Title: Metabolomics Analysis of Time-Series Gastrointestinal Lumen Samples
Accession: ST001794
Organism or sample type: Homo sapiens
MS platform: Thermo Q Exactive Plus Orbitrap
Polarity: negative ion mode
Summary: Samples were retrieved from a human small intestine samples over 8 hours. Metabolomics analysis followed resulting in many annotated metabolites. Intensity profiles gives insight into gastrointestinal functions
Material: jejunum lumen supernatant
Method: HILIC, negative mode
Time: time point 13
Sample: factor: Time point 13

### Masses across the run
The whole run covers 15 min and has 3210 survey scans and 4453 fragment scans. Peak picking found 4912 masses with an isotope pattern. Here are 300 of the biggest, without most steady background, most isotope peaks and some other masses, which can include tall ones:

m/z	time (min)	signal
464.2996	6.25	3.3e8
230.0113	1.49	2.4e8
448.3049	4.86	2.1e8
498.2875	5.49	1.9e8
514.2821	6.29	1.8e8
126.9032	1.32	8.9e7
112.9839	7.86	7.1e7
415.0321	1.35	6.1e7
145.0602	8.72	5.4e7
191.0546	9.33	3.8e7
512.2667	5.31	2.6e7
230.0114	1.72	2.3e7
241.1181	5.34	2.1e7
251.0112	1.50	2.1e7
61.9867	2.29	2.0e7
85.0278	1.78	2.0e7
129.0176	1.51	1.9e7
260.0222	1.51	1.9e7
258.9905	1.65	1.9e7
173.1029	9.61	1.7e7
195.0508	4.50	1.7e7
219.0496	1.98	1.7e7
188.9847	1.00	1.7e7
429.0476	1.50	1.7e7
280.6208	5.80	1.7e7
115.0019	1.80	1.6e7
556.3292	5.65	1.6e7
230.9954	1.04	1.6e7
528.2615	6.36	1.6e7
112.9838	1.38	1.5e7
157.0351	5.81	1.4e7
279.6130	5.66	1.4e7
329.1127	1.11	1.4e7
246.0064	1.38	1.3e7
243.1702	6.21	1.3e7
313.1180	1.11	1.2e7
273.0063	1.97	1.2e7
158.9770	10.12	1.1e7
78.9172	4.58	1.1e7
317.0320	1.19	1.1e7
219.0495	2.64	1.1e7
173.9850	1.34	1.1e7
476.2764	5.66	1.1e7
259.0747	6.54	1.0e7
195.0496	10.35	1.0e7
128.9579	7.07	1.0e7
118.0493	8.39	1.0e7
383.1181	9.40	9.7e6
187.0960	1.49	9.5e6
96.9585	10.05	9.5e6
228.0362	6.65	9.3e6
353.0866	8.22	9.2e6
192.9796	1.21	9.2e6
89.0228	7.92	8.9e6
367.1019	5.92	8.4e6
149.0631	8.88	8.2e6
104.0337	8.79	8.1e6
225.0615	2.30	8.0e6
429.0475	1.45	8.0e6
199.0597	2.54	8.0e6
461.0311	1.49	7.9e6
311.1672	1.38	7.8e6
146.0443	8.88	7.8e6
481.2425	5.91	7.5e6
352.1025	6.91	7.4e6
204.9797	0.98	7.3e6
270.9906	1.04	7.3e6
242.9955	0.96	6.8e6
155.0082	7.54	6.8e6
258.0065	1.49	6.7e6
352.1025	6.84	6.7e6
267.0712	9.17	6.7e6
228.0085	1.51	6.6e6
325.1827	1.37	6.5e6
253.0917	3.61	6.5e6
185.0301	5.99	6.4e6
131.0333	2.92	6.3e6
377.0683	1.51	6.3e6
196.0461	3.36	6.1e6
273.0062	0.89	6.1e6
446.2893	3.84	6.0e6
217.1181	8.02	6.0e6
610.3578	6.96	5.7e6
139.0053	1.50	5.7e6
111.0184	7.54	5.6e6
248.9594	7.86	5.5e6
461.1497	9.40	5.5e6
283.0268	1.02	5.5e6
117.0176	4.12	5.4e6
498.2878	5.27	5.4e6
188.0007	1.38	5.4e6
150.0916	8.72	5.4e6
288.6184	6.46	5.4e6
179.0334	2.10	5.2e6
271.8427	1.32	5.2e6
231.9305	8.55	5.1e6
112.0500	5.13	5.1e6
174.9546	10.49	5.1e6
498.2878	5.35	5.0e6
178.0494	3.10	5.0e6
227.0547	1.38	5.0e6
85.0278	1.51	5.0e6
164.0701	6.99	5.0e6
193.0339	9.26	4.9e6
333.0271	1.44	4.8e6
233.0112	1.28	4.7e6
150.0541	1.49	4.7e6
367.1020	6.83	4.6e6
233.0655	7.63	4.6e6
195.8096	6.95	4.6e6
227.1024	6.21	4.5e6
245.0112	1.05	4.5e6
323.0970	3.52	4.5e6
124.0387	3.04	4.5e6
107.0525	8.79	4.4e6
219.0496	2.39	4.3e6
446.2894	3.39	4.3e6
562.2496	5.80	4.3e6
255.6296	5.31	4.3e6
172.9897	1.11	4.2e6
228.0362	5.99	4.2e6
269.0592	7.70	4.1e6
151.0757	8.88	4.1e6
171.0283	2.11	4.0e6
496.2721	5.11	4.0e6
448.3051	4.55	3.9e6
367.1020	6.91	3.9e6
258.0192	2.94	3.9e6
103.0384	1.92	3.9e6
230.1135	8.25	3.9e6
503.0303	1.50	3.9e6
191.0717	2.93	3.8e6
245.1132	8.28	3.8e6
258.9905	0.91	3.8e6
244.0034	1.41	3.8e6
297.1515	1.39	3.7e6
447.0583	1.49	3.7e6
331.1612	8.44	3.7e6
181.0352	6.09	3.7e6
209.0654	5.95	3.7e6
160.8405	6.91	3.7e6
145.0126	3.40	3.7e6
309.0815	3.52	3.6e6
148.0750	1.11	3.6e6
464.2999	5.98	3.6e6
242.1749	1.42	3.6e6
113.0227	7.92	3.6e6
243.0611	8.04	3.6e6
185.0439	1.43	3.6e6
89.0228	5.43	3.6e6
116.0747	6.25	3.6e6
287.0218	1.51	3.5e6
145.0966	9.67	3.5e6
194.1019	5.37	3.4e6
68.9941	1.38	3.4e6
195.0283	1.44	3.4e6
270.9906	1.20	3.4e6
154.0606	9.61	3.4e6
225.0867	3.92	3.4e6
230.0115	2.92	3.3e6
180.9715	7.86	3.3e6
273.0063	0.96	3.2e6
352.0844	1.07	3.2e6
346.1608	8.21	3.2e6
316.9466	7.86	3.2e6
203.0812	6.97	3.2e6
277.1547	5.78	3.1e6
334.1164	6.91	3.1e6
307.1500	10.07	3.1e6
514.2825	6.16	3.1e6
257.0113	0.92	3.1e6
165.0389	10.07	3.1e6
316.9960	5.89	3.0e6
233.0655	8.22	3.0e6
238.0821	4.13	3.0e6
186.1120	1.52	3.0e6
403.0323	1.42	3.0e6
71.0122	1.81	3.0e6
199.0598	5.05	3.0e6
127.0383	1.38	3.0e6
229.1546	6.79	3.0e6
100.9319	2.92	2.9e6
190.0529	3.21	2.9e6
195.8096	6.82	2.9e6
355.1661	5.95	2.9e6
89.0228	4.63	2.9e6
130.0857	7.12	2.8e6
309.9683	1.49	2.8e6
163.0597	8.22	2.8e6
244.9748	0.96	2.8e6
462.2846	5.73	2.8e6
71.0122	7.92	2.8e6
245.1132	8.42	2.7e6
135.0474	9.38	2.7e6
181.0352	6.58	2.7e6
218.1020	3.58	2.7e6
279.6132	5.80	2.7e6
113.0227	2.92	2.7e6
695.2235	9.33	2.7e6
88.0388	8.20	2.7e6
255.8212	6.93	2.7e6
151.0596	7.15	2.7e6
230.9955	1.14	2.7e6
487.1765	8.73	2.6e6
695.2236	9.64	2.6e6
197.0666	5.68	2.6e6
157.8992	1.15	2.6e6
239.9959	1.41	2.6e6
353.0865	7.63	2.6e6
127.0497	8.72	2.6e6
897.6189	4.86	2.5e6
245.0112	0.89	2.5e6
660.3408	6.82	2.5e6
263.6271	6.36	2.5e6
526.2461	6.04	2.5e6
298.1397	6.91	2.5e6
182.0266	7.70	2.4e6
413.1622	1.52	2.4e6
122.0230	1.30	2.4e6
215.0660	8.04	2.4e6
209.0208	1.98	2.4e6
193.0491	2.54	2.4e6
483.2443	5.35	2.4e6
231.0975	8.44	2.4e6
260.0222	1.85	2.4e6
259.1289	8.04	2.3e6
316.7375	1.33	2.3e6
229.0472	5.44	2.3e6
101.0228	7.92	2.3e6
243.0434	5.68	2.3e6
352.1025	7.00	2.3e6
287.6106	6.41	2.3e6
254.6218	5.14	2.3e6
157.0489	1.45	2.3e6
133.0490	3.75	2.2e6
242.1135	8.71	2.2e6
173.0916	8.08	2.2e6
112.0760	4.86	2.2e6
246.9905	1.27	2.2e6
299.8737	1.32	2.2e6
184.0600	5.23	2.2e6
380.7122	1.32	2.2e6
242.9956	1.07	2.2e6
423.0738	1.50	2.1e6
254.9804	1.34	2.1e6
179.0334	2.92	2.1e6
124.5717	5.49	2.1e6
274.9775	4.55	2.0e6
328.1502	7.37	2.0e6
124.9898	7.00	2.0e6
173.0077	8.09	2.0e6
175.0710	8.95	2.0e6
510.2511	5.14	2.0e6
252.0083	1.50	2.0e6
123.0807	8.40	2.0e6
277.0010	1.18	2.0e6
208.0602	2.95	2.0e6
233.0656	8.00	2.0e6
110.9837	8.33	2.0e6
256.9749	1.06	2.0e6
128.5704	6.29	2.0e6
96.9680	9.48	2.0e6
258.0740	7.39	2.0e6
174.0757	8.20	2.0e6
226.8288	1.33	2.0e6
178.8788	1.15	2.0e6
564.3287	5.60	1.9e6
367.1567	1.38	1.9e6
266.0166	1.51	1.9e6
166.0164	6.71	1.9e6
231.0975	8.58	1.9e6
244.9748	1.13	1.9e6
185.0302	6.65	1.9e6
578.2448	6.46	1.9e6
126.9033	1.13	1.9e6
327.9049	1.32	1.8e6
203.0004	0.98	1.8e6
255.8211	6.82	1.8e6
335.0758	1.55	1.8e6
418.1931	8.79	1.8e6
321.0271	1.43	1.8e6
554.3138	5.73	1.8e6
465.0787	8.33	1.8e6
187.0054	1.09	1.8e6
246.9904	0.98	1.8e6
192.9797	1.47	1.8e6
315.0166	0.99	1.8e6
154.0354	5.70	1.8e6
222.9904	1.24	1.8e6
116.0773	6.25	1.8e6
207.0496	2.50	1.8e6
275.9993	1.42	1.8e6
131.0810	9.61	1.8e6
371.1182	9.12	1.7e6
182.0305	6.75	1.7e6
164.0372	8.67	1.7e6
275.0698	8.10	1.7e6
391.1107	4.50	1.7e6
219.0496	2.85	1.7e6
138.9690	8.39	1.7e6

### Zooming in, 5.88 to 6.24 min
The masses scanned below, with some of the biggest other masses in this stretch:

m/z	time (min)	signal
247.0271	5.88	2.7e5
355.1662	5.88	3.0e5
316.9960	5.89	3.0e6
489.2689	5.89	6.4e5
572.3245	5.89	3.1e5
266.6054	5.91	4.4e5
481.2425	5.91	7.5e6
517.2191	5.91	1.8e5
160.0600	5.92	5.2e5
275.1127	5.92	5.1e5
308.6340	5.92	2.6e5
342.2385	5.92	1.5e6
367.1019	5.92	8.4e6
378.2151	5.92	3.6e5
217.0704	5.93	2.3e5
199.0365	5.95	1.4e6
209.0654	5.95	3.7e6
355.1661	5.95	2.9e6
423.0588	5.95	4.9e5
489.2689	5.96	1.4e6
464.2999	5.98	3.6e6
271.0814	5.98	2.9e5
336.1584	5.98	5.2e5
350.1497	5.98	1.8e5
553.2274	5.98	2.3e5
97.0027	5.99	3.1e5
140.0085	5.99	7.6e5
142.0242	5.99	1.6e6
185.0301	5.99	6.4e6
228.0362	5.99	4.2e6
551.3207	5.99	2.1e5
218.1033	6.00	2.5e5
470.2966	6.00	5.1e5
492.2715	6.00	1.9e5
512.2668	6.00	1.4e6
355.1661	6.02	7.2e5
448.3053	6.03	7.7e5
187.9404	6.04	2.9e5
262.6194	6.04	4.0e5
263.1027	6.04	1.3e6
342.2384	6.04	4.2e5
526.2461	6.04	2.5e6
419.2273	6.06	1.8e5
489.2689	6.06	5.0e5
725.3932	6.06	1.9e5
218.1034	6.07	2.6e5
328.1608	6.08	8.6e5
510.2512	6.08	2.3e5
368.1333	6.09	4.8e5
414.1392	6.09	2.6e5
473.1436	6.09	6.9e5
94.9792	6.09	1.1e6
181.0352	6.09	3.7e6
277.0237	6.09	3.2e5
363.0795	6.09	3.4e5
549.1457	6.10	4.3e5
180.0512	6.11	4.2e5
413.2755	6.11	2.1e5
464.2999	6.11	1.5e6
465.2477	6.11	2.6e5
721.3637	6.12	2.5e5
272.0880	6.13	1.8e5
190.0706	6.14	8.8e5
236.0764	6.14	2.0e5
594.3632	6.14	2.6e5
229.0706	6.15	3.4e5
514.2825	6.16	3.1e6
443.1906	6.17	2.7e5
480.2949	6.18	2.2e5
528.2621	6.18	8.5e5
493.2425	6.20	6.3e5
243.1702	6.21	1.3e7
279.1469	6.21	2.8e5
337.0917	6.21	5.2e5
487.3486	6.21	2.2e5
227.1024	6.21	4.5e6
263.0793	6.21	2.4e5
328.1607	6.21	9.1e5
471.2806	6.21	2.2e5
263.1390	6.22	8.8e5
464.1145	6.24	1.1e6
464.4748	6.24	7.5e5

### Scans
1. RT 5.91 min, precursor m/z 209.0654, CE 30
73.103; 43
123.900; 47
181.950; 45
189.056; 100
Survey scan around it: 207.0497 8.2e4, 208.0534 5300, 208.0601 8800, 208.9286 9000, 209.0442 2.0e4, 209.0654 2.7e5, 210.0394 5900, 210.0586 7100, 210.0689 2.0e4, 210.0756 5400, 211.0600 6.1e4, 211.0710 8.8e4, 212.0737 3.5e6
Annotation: The ion is C7H13O7-. A better scan would help confirm this. Some main peaks are unassigned, so the spectrum may be mixed.

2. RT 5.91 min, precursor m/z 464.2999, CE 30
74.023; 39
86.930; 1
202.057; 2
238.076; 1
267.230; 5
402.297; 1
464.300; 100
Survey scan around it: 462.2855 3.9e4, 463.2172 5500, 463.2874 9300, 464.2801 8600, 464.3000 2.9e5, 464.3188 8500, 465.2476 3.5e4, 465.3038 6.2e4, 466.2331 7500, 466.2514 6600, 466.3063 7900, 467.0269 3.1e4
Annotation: C26H42NO6-; most likely C26H43NO6 as [M-H]-. No structure assigned. Likely class: Steroids and steroid derivatives.
Structure candidates for C26H43NO6 [M-H]-, most likely first: CC(CCC(=O)NCC(=O)O)C1CCC2C3CC(O)C4C(O)CCCC4(C)C3CC(O)C12C 0.05; CC(CCC(=O)NCC(=O)O)C1CCC2C3CC(O)C4CC(O)CCC4(C)C3CC(O)C12C 0.05; glycohyocholic acid, CC(CCC(=O)NCC(=O)O)C1CCC2C3C(O)C(O)C4CC(O)CCC4(C)C3CCC12C 0.04; CC(CCC(=O)NCC(=O)O)C1CCC2C3C(O)CC4CC(O)CCC4(C)C3CC(C)C12O 0.04; not listed 0.82
Peaks: 74.023: C2H4NO2-; 267.230: C17H31O2- (C9H11NO4 lost); 464.300: C26H42NO6- (precursor)

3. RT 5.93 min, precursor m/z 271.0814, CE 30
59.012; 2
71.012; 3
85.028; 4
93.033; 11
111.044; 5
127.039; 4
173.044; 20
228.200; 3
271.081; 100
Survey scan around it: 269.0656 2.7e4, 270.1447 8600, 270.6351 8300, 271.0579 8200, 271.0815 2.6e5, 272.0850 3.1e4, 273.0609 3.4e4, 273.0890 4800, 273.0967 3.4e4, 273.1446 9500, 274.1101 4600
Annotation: The ion is C12H15O7-. A better scan would help confirm this.
Peaks: 59.012: C2H3O2-; 71.012: C3H3O2-; 85.028: C4H5O2- (C8H10O5 lost); 93.033: C6H5O- (C6H10O6 lost); 111.044: C6H7O2- (C6H8O5 lost); 127.039: C6H7O3- (C6H8O4 lost); 173.044: C7H9O5- (C5H6O2 lost); 271.081: C12H15O7- (precursor)

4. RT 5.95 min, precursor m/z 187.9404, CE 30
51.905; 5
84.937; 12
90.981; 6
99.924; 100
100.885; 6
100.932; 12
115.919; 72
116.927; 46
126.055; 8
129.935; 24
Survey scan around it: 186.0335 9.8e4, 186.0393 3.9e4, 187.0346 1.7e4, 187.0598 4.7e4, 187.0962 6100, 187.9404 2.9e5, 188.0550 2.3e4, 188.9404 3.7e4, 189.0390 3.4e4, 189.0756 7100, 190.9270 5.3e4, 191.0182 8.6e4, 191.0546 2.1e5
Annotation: Likely inorganic or metal-containing ion.

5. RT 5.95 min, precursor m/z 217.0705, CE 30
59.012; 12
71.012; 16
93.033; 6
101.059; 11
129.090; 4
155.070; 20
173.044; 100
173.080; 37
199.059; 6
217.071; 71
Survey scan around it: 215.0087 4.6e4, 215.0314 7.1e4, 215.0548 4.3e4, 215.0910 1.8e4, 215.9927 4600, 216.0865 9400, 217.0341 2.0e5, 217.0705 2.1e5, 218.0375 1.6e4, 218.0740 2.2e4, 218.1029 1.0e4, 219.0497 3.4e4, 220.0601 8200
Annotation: Tentative composition C9H13O6-. The spectrum may be mixed.
Peaks: 59.012: C2H3O2- (C7H10O4 lost); 71.012: C3H3O2- (C6H10O4 lost); 93.033: C6H5O- (C3H8O5 lost); 101.059: C5H9O2- (C4H4O4 lost); 155.070: C8H11O3- (CH2O3 lost); 173.044: C7H9O5- (C2H4O lost); 173.080: C8H13O4- (CO2 lost); 199.059: C9H11O5- (H2O lost); 217.071: C9H13O6- (precursor)

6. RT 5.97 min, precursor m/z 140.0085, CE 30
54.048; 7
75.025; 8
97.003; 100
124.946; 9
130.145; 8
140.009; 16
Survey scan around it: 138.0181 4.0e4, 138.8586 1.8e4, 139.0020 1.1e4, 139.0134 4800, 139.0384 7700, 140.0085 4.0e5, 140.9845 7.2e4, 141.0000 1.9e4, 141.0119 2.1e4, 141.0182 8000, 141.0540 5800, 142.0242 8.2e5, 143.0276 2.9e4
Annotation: C4H2N3O3-; most likely C4H3N3O3 as [M-H]-. No structure assigned. A better scan would help confirm this.
Peaks: 97.003: C3HN2O2- (HNCO lost); 140.009: C4H2N3O3- (precursor)

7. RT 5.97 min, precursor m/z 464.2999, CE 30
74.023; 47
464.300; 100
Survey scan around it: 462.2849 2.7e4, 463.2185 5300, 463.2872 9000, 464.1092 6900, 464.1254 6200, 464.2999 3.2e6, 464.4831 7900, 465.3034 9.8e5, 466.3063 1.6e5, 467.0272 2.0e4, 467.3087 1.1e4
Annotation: C26H42NO6-; most likely C26H43NO6 as [M-H]-. No structure assigned. Likely class: Steroids and steroid derivatives.
Structure candidates for C26H43NO6 [M-H]-, most likely first: glycohyocholic acid, CC(CCC(=O)NCC(=O)O)C1CCC2C3C(O)C(O)C4CC(O)CCC4(C)C3CCC12C 0.10; glycocholic acid, CC(CCC(=O)NCC(=O)O)C1CCC2C3C(O)CC4CC(O)CCC4(C)C3CC(O)C12C 0.07; CC(CCC(=O)NCC(=O)O)C1CCC2C3(O)CCC4CC(O)CCC4(C)C3CC(O)C12C 0.05; CC(CCC(=O)NCC(=O)O)C1CCC2C3CC(O)C4CC(O)CCC4(C)C3CC(O)C12C 0.03; not listed 0.75
Peaks: 74.023: C2H4NO2-; 464.300: C26H42NO6- (precursor)

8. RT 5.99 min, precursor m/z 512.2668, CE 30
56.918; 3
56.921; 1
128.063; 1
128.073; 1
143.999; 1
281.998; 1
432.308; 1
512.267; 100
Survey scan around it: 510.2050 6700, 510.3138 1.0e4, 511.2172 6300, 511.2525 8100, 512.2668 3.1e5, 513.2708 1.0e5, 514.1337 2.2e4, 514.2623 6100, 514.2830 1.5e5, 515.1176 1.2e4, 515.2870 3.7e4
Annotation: Tentative composition C26H42NO7S-. A better scan would help confirm this.

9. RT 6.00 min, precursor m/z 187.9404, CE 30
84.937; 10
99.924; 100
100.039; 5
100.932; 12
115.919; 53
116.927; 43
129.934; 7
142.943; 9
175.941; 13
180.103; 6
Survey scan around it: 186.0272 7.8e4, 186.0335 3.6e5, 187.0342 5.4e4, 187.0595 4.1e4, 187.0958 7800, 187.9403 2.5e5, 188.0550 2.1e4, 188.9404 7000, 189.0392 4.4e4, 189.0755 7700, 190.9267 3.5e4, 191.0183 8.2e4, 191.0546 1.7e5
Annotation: Likely inorganic or metal-containing ion.

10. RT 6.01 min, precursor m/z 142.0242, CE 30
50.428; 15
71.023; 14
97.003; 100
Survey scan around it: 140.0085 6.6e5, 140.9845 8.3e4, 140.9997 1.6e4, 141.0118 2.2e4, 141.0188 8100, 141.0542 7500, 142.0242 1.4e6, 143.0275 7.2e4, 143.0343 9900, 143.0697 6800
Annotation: Tentative composition C4H4N3O3-. A better scan would help confirm this.
Peaks: 71.023: C2H3N2O- (C2HNO2 lost); 97.003: C3HN2O2- (CH3NO lost)

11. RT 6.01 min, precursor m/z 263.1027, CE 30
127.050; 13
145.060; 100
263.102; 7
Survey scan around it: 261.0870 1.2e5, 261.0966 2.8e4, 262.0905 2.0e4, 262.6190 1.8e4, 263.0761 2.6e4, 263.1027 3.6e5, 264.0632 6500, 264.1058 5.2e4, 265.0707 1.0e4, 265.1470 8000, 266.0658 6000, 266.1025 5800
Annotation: Likely Phenylacetylglutamine, NC(=O)CCC(NC(=O)Cc1ccccc1)C(=O)O (C13H16N2O4, [M-H]-). Likely class: Carboxylic acids and derivatives.
Structure candidates for C13H16N2O4 [M-H]-, most likely first: Phenylacetylglutamine, NC(=O)CCC(NC(=O)Cc1ccccc1)C(=O)O 0.82; not listed 0.18
Peaks: 127.050: C5H7N2O2- (C8H8O2 lost); 145.060: C5H9N2O3- (piece *NC(CCC(N)=O)C(=O)O); 263.102: C13H15N2O4- (precursor)

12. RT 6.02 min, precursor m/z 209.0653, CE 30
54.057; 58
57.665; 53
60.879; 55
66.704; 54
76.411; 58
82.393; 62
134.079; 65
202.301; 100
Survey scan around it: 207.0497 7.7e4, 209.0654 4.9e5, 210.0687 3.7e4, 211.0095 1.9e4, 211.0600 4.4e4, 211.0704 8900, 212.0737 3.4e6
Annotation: The ion is C7H13O7-. A better scan would help confirm this. Some main peaks are unassigned, so the spectrum may be mixed.

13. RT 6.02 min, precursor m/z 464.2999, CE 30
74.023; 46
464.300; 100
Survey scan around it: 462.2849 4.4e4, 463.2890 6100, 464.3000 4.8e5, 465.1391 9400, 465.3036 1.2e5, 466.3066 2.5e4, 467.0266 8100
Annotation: Tentative composition C26H42NO6-. Likely class: Steroids and steroid derivatives.
Structure candidates for C26H43NO6 [M-H]-, most likely first: CC(CCC(=O)NCC(=O)O)C1CCC2C3CC(O)C4C(O)CCCC4(C)C3CC(O)C12C 0.17; CC(CCC(=O)NCC(=O)O)C1CCC2C3C(O)CC4CC(O)CCC4(C)C3CC(C)C12O 0.07; CC(CCC(=O)NCC(=O)O)C1CCC2C3CC(O)C4CC(O)CCC4(C)C3CC(O)C12C 0.06; glycohyocholic acid, CC(CCC(=O)NCC(=O)O)C1CCC2C3C(O)C(O)C4CC(O)CCC4(C)C3CCC12C 0.06; CC12CCC3C(CCC4CCC(O)C(O)C43C)C1CCC2C(CO)CCC(=O)NCC(=O)O 0.04; not listed 0.60
Peaks: 74.023: C2H4NO2-; 464.300: C26H42NO6- (precursor)

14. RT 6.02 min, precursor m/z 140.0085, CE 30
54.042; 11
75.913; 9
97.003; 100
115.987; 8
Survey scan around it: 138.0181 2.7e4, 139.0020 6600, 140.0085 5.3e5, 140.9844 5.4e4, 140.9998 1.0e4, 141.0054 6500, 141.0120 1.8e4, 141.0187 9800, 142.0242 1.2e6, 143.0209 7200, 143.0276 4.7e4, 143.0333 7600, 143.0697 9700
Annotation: C4H2N3O3-; most likely C4H3N3O3 as [M-H]-. No structure assigned. A better scan would help confirm this.
Peaks: 97.003: C3HN2O2- (HNCO lost)

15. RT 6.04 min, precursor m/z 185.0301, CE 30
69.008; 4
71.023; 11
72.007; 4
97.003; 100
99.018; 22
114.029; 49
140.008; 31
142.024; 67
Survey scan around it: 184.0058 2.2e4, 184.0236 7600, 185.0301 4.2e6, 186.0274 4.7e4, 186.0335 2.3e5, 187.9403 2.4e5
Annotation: Tentative composition C5H5N4O4-.
Peaks: 71.023: C2H3N2O- (C3H2N2O3 lost); 97.003: C3HN2O2- (C2H4N2O2 lost); 99.018: C3H3N2O2- (C2H2N2O2 lost); 114.029: C3H4N3O2- (C2HNO2 lost); 140.008: C4H2N3O3- (CH3NO lost); 142.024: C4H4N3O3- (HNCO lost)

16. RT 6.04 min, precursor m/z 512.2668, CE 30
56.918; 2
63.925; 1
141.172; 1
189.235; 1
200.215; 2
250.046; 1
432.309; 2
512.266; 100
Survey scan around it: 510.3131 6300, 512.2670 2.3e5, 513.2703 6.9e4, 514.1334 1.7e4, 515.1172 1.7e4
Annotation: Tentative composition C26H42NO7S-.

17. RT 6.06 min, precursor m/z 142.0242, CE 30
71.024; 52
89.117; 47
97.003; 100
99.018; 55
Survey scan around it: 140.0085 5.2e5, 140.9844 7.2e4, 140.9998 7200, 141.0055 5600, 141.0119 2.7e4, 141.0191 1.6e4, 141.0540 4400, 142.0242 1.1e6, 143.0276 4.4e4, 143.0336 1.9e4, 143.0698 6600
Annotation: Comes out with scan 15, which has this ion among its fragments, so it may be a piece formed before the scan. From this scan alone: Tentative composition C4H4N3O3-. A better scan would help confirm this.
Peaks: 71.024: C2H3N2O- (C2HNO2 lost); 97.003: C3HN2O2- (CH3NO lost); 99.018: C3H3N2O2- (HNCO lost)

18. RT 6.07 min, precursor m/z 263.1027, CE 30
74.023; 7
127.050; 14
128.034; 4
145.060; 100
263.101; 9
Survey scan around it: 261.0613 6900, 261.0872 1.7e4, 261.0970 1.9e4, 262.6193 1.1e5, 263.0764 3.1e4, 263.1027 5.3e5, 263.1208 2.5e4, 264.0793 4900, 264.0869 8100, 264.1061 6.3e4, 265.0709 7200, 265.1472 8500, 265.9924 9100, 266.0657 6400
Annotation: Likely Phenylacetylglutamine, NC(=O)CCC(NC(=O)Cc1ccccc1)C(=O)O (C13H16N2O4, [M-H]-). Likely class: Carboxylic acids and derivatives.
Structure candidates for C13H16N2O4 [M-H]-, most likely first: Phenylacetylglutamine, NC(=O)CCC(NC(=O)Cc1ccccc1)C(=O)O 0.82; not listed 0.18
Peaks: 74.023: C2H4NO2- glycinate; 127.050: C5H7N2O2- (C8H8O2 lost); 145.060: C5H9N2O3- (piece *NC(CCC(N)=O)C(=O)O); 263.101: C13H15N2O4- (precursor)

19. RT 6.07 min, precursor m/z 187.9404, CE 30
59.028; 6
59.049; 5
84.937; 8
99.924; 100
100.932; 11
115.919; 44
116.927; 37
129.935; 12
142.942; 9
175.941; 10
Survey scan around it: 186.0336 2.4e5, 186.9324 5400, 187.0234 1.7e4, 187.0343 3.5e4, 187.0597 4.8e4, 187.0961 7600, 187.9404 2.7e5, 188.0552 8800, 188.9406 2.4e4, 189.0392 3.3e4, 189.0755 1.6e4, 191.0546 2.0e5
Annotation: Likely inorganic or metal-containing ion.

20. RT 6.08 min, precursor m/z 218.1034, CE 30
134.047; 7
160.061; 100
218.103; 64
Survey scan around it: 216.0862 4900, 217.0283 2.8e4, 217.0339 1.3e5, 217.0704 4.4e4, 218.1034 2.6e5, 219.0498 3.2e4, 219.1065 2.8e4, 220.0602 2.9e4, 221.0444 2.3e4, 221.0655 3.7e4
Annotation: Tentative composition C10H12N5O-.
Structure candidates for C10H13N5O [M-H]-, most likely first: Zeatin, CC(=CCNc1nc[nH]c2ncnc1-2)CO 0.11; not listed 0.89
Peaks: 134.047: C5H4N5- (C5H8O lost); 160.061: C7H6N5- (C3H6O lost); 218.103: C10H12N5O- (precursor)

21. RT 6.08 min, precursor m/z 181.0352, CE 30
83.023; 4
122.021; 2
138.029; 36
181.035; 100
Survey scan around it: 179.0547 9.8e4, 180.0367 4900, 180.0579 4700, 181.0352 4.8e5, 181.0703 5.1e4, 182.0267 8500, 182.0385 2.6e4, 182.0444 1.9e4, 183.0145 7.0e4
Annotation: Tentatively 1-methyluric acid, Cn1c(=O)[nH]c2[nH]c(=O)[nH]c2c1=O (C6H6N4O3, [M-H]-). Likely class: Imidazopyrimidines.
Structure candidates for C6H6N4O3 [M-H]-, most likely first: 1-methyluric acid, Cn1c(=O)[nH]c2[nH]c(=O)[nH]c2c1=O 0.59; 9-Methyluric acid, Cn1c(=O)[nH]c2c(=O)[nH]c(=O)[nH]c21 0.03; not listed 0.38
Peaks: 83.023: C3H3N2O- (C3H2N2O2 lost); 138.029: C5H4N3O2- (HNCO lost); 181.035: C6H5N4O3- (precursor)

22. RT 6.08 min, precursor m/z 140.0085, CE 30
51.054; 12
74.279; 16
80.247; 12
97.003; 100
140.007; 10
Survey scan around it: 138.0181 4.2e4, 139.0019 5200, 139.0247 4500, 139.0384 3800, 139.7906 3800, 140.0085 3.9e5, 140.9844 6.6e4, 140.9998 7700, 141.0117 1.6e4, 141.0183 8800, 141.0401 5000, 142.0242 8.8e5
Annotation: Comes out with scan 15, whose fragments include this mass, so it may be a piece broken off in the ion source. From this scan alone: C4H2N3O3-; most likely C4H3N3O3 as [M-H]-. No structure assigned. A better scan would help confirm this.
Peaks: 97.003: C3HN2O2- (HNCO lost); 140.007: C4H2N3O3- (precursor)

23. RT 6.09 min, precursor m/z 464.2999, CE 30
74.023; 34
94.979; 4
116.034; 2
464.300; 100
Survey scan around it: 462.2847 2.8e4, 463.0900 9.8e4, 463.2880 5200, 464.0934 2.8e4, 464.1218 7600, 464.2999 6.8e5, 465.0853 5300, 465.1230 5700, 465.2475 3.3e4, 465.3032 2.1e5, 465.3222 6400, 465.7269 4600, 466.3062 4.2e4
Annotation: C26H42NO6-; most likely C26H43NO6 as [M-H]-. No structure assigned. Likely class: Steroids and steroid derivatives.
Structure candidates for C26H43NO6 [M-H]-, most likely first: glycohyocholic acid, CC(CCC(=O)NCC(=O)O)C1CCC2C3C(O)C(O)C4CC(O)CCC4(C)C3CCC12C 0.12; glycocholic acid, CC(CCC(=O)NCC(=O)O)C1CCC2C3C(O)CC4CC(O)CCC4(C)C3CC(O)C12C 0.06; CC(CCC(=O)NCC(=O)O)C1CCC2C3CC(O)C4CC(O)CCC4(C)C3CC(O)C12C 0.06; CC(CCC(=O)NCC(=O)O)C1CCC2C3(O)CCC4CC(O)CCC4(C)C3CC(O)C12C 0.05; not listed 0.71
Peaks: 74.023: C2H4NO2-; 116.034: C4H6NO3-; 464.300: C26H42NO6- (precursor)

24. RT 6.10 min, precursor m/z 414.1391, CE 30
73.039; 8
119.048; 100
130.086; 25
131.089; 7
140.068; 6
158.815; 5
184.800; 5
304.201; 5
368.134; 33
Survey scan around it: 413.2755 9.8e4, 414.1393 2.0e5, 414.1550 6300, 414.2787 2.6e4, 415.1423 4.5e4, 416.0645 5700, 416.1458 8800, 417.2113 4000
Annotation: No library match. Ranked ion formulas (unconfirmed): C19H20N5O6-, score 0.16. By mass alone: 73.039 C2H5N2O-.

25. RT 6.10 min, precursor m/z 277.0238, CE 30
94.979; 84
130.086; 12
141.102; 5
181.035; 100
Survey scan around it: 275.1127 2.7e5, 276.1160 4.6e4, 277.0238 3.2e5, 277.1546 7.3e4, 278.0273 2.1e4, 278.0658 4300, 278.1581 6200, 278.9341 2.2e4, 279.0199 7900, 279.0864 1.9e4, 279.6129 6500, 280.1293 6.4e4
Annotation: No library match. Ranked ion formulas (unconfirmed): C7H9N4O6S-, score 0.39.

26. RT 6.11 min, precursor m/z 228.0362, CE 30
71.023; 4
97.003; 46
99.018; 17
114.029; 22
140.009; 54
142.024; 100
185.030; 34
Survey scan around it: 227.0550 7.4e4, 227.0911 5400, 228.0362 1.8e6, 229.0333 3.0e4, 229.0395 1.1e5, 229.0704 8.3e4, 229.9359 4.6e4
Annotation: Tentative composition C6H6N5O5-.
Peaks: 71.023: C2H3N2O- (C4H3N3O4 lost); 97.003: C3HN2O2- (C3H5N3O3 lost); 99.018: C3H3N2O2- (C3H3N3O3 lost); 114.029: C3H4N3O2- (C3H2N2O3 lost); 140.009: C4H2N3O3- (C2H4N2O2 lost); 142.024: C4H4N3O3- (C2H2N2O2 lost); 185.030: C5H5N4O4- (HNCO lost)

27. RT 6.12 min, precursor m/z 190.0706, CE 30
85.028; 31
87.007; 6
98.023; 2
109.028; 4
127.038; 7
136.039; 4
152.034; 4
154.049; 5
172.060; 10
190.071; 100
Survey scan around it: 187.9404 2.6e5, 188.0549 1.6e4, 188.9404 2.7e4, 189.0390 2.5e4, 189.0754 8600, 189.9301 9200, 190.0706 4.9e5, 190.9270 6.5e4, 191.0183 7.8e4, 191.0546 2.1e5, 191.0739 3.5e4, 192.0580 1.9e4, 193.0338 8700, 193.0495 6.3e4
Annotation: C7H12NO5-; most likely C7H13NO5 as [M-H]-. No structure assigned.
Peaks: 85.028: C4H5O2- (C3H7NO3 lost); 87.007: C3H3O3- (C4H9NO2 lost); 98.023: C4H4NO2- (C3H8O3 lost); 109.028: C6H5O2-; 127.038: C6H7O3- (CH5NO2 lost); 136.039: C7H6NO2- (3 H2O lost); 154.049: C7H8NO3- (2 H2O lost); 172.060: C7H10NO4- (H2O lost); 190.071: C7H12NO5- (precursor)

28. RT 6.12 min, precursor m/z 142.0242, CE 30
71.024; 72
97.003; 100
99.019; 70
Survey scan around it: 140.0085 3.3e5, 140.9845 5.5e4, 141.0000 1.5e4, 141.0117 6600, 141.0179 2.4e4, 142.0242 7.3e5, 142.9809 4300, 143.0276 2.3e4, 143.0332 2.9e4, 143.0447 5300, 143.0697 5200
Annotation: Elutes with scan 15, whose fragments include this mass, so it may be a piece formed before the scan. Going by this scan only: Tentative composition C4H4N3O3-. A better scan would help confirm this.
Peaks: 71.024: C2H3N2O- (C2HNO2 lost); 97.003: C3HN2O2- (CH3NO lost); 99.019: C3H3N2O2- (HNCO lost)

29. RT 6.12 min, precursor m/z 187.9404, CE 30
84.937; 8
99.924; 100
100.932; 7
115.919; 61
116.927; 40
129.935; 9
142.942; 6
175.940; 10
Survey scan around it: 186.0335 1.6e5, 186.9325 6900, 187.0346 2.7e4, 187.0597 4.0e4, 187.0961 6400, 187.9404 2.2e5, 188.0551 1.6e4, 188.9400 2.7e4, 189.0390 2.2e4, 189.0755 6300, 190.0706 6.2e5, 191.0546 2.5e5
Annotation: Likely inorganic or metal-containing ion.

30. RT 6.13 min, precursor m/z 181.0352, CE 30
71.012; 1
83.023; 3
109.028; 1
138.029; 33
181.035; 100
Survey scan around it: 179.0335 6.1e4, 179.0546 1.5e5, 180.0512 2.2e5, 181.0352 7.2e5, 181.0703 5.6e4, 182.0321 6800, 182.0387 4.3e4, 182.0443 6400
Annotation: Tentatively 1-methyluric acid, Cn1c(=O)[nH]c2[nH]c(=O)[nH]c2c1=O (C6H6N4O3, [M-H]-). Likely class: Imidazopyrimidines.
Structure candidates for C6H6N4O3 [M-H]-, most likely first: 1-methyluric acid, Cn1c(=O)[nH]c2[nH]c(=O)[nH]c2c1=O 0.58; 9-Methyluric acid, Cn1c(=O)[nH]c2c(=O)[nH]c(=O)[nH]c21 0.03; not listed 0.39
Peaks: 83.023: C3H3N2O- (C3H2N2O2 lost); 138.029: C5H4N3O2- (HNCO lost); 181.035: C6H5N4O3- (precursor)

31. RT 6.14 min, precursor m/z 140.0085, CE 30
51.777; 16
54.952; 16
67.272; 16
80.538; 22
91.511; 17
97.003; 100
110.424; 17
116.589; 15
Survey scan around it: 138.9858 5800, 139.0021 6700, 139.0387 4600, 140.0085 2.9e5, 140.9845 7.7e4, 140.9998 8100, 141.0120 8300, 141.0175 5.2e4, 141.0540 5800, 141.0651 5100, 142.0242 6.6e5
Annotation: Comes out with scan 15, which has this ion among its fragments, so it may be a piece formed before the scan. Without that clue: Tentative composition C4H2N3O3-. A better scan would help confirm this. Some main peaks are unassigned, so the spectrum may be mixed.

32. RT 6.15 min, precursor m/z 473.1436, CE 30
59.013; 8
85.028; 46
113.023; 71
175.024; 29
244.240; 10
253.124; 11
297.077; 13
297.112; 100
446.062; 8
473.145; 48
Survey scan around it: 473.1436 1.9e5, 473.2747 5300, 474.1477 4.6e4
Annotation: The ion is C24H25O10-.
Peaks: 59.013: C2H3O2-; 85.028: C4H5O2-; 113.023: C5H5O3-; 175.024: C6H7O6-; 297.077: C10H17O10- (C14H8 lost); 297.112: C18H17O4- (C6H8O6 lost); 473.145: C24H25O10- (precursor)

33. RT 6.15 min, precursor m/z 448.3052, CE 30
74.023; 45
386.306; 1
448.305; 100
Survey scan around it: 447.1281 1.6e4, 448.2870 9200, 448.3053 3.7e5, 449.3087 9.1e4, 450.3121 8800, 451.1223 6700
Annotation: The ion is C26H42NO5-. Likely class: Steroids and steroid derivatives.
Peaks: 74.023: C2H4NO2-; 448.305: C26H42NO5- (precursor)

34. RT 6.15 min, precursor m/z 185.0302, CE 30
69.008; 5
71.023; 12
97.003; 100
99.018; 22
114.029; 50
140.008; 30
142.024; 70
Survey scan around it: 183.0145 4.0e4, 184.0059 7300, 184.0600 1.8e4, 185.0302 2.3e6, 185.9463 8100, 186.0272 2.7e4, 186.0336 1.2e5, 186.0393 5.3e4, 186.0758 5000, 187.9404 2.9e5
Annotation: Comes out with scan 26, which has this ion among its fragments, so it may be a piece formed before the scan. Without that clue: Tentative composition C5H5N4O4-.
Peaks: 69.008: C2HN2O- (C3H4N2O3 lost); 71.023: C2H3N2O- (C3H2N2O3 lost); 97.003: C3HN2O2- (C2H4N2O2 lost); 99.018: C3H3N2O2- (C2H2N2O2 lost); 114.029: C3H4N3O2- (C2HNO2 lost); 140.008: C4H2N3O3- (CH3NO lost); 142.024: C4H4N3O3- (HNCO lost)

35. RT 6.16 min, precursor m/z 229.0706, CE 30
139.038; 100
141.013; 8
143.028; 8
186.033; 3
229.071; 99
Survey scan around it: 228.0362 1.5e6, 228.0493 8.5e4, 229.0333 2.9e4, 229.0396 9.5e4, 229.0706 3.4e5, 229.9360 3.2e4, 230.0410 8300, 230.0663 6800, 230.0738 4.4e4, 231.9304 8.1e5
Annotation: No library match. Ranked ion formulas (unconfirmed): C10H13O6-, score 0.87; C11H9N4O2-, score 0.10. The first would be C10H14O6 as [M-H]-.

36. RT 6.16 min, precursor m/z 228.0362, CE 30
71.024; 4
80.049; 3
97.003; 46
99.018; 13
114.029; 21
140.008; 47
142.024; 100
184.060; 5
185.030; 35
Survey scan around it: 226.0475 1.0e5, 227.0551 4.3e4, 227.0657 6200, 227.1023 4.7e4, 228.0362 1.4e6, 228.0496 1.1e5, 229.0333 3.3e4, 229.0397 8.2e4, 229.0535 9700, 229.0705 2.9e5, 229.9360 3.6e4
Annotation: Tentative composition C6H6N5O5-.
Peaks: 97.003: C3HN2O2- (C3H5N3O3 lost); 99.018: C3H3N2O2- (C3H3N3O3 lost); 114.029: C3H4N3O2- (C3H2N2O3 lost); 140.008: C4H2N3O3- (C2H4N2O2 lost); 142.024: C4H4N3O3- (C2H2N2O2 lost); 185.030: C5H5N4O4- (HNCO lost)

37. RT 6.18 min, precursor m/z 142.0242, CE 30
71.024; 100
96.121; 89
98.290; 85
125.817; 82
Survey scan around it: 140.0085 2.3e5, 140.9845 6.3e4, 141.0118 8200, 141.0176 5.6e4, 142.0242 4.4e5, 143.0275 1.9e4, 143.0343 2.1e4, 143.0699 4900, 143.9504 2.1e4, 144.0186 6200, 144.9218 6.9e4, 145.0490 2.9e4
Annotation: Elutes with scan 15, whose fragments include this mass, so it may be a piece formed before the scan. From this scan alone: Tentative composition C4H4N3O3-. A better scan would help confirm this. Some main peaks are unassigned, so the spectrum may be mixed.

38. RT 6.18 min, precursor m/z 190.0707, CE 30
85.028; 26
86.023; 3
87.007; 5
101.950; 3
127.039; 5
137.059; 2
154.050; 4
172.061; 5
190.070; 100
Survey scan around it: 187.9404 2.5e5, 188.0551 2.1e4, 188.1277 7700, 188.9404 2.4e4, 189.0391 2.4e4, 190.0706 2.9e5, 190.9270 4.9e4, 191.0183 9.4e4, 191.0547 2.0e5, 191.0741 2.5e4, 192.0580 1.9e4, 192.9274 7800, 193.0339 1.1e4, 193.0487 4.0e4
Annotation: C7H12NO5-; most likely C7H13NO5 as [M-H]-. No structure assigned.
Peaks: 85.028: C4H5O2- (C3H7NO3 lost); 86.023: C3H4NO2- (C4H8O3 lost); 87.007: C3H3O3- (C4H9NO2 lost); 127.039: C6H7O3- (CH5NO2 lost); 154.050: C7H8NO3- (2 H2O lost); 172.061: C7H10NO4- (H2O lost); 190.070: C7H12NO5- (precursor)

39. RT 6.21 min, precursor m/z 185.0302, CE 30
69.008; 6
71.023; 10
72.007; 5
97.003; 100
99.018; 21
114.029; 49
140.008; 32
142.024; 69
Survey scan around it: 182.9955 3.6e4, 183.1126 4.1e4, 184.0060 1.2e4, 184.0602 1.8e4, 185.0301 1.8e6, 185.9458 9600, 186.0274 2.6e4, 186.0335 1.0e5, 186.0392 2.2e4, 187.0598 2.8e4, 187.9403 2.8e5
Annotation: Appears at about the same time as scan 26, whose fragments include this mass, so it may be a piece formed before the scan. Without that clue: Tentative composition C5H5N4O4-.
Peaks: 69.008: C2HN2O- (C3H4N2O3 lost); 71.023: C2H3N2O- (C3H2N2O3 lost); 72.007: C2H2NO2- (C3H3N3O2 lost); 97.003: C3HN2O2- (C2H4N2O2 lost); 99.018: C3H3N2O2- (C2H2N2O2 lost); 114.029: C3H4N3O2- (C2HNO2 lost); 140.008: C4H2N3O3- (CH3NO lost); 142.024: C4H4N3O3- (HNCO lost)

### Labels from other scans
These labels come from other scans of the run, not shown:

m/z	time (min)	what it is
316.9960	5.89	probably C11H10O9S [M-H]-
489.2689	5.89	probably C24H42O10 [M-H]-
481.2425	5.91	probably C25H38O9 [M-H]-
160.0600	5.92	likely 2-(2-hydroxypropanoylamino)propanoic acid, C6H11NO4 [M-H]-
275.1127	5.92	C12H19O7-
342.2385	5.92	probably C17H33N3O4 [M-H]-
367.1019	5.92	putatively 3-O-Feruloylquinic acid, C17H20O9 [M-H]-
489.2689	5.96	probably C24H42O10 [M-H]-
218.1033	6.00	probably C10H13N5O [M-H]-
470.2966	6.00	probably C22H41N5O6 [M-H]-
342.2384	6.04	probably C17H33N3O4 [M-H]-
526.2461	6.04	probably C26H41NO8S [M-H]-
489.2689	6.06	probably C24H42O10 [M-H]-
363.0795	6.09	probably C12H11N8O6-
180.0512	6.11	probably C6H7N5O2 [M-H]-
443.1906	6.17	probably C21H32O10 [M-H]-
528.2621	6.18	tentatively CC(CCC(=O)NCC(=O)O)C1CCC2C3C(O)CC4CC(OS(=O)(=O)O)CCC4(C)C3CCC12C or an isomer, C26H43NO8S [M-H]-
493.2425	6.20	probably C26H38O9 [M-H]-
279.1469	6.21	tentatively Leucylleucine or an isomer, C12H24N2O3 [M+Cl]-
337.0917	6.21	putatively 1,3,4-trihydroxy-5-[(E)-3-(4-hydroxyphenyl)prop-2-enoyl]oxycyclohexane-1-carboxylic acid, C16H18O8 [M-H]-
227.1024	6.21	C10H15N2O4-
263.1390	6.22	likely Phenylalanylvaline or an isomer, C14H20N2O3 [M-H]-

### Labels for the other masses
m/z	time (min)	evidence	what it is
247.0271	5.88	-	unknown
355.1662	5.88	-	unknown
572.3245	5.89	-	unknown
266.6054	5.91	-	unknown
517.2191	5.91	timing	probably [M+Cl]- of the molecule that gives 481.2425 (C25H38O9)
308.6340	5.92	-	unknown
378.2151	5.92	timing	probably [M+Cl]- of the molecule that gives 342.2385 (C17H33N3O4)
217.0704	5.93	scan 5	tentatively C9H13O6- (the spectrum may be mixed)
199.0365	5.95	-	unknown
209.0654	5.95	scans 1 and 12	probably C7H13O7- (the spectrum may be mixed)
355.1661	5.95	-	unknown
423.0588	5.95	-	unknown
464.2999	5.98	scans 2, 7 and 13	probably C26H43NO6 [M-H]-
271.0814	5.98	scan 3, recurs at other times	probably C12H15O7- (perhaps background, or a peak's tail)
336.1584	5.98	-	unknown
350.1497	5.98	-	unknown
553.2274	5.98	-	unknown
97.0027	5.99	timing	probably an in-source fragment of the molecule that gives 140.0085 (C4H3N3O3)
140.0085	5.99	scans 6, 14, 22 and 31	probably C4H3N3O3 [M-H]-
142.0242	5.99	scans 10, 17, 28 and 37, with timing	C4H4N3O3-, probably an in-source fragment of the molecule that gives 185.0301 (tentatively C5H5N4O4-)
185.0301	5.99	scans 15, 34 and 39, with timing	C5H5N4O4-, probably an in-source fragment of the molecule that gives 228.0362 (tentatively C6H6N5O5-)
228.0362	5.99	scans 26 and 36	tentatively C6H6N5O5-
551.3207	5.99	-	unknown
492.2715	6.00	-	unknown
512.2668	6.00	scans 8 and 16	tentatively C26H42NO7S-
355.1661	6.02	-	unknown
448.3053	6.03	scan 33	C26H42NO5-
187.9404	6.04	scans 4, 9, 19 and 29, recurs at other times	probably an inorganic or metal-containing ion (perhaps background, or a peak's tail)
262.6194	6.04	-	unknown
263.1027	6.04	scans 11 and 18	likely Phenylacetylglutamine, C13H16N2O4 [M-H]-
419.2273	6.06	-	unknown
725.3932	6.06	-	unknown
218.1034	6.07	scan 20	tentatively C10H12N5O-
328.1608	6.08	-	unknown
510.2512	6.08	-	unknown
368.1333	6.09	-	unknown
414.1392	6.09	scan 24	unknown
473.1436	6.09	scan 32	C24H25O10-
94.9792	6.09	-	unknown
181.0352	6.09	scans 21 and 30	tentatively 1-methyluric acid, C6H6N4O3 [M-H]-
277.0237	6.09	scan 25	unknown
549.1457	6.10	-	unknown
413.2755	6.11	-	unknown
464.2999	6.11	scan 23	probably C26H43NO6 [M-H]-
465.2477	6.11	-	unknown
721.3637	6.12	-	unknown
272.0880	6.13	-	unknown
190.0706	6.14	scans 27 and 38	probably C7H13NO5 [M-H]-
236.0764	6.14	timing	probably [M+HCOO]- of the molecule that gives 190.0706 (C7H13NO5)
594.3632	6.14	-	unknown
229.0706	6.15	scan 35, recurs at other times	unknown (perhaps background, or a peak's tail)
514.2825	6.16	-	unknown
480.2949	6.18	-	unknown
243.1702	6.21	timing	probably [M-H]- of the molecule that gives 279.1469 (tentatively Leucylleucine or an isomer)
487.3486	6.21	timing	probably [2M-H]- of the molecule that gives 279.1469 (tentatively Leucylleucine or an isomer)
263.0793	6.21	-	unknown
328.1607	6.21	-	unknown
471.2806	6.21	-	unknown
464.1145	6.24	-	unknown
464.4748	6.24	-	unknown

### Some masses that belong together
- At 5.91 min, 2 masses probably come from one molecule, C25H38O9: 481.2425 [M-H]- and 517.2191 [M+Cl]-.
- At 5.92 min, 2 masses probably come from one molecule, C17H33N3O4: 342.2385 [M-H]- and 378.2151 [M+Cl]-.
- At 5.99 min, 2 masses probably come from one molecule, C4H3N3O3: 140.0085 [M-H]- and 97.0027 fragment.
- At 6.14 min, 2 masses probably come from one molecule, C7H13NO5: 190.0706 [M-H]- and 236.0764 [M+HCOO]-.
- At 6.21 min, 3 masses probably come from one molecule, tentatively Leucylleucine or an isomer (C12H24N2O3): 279.1469 [M+Cl]-, 243.1702 [M-H]- and 487.3486 [2M-H]-.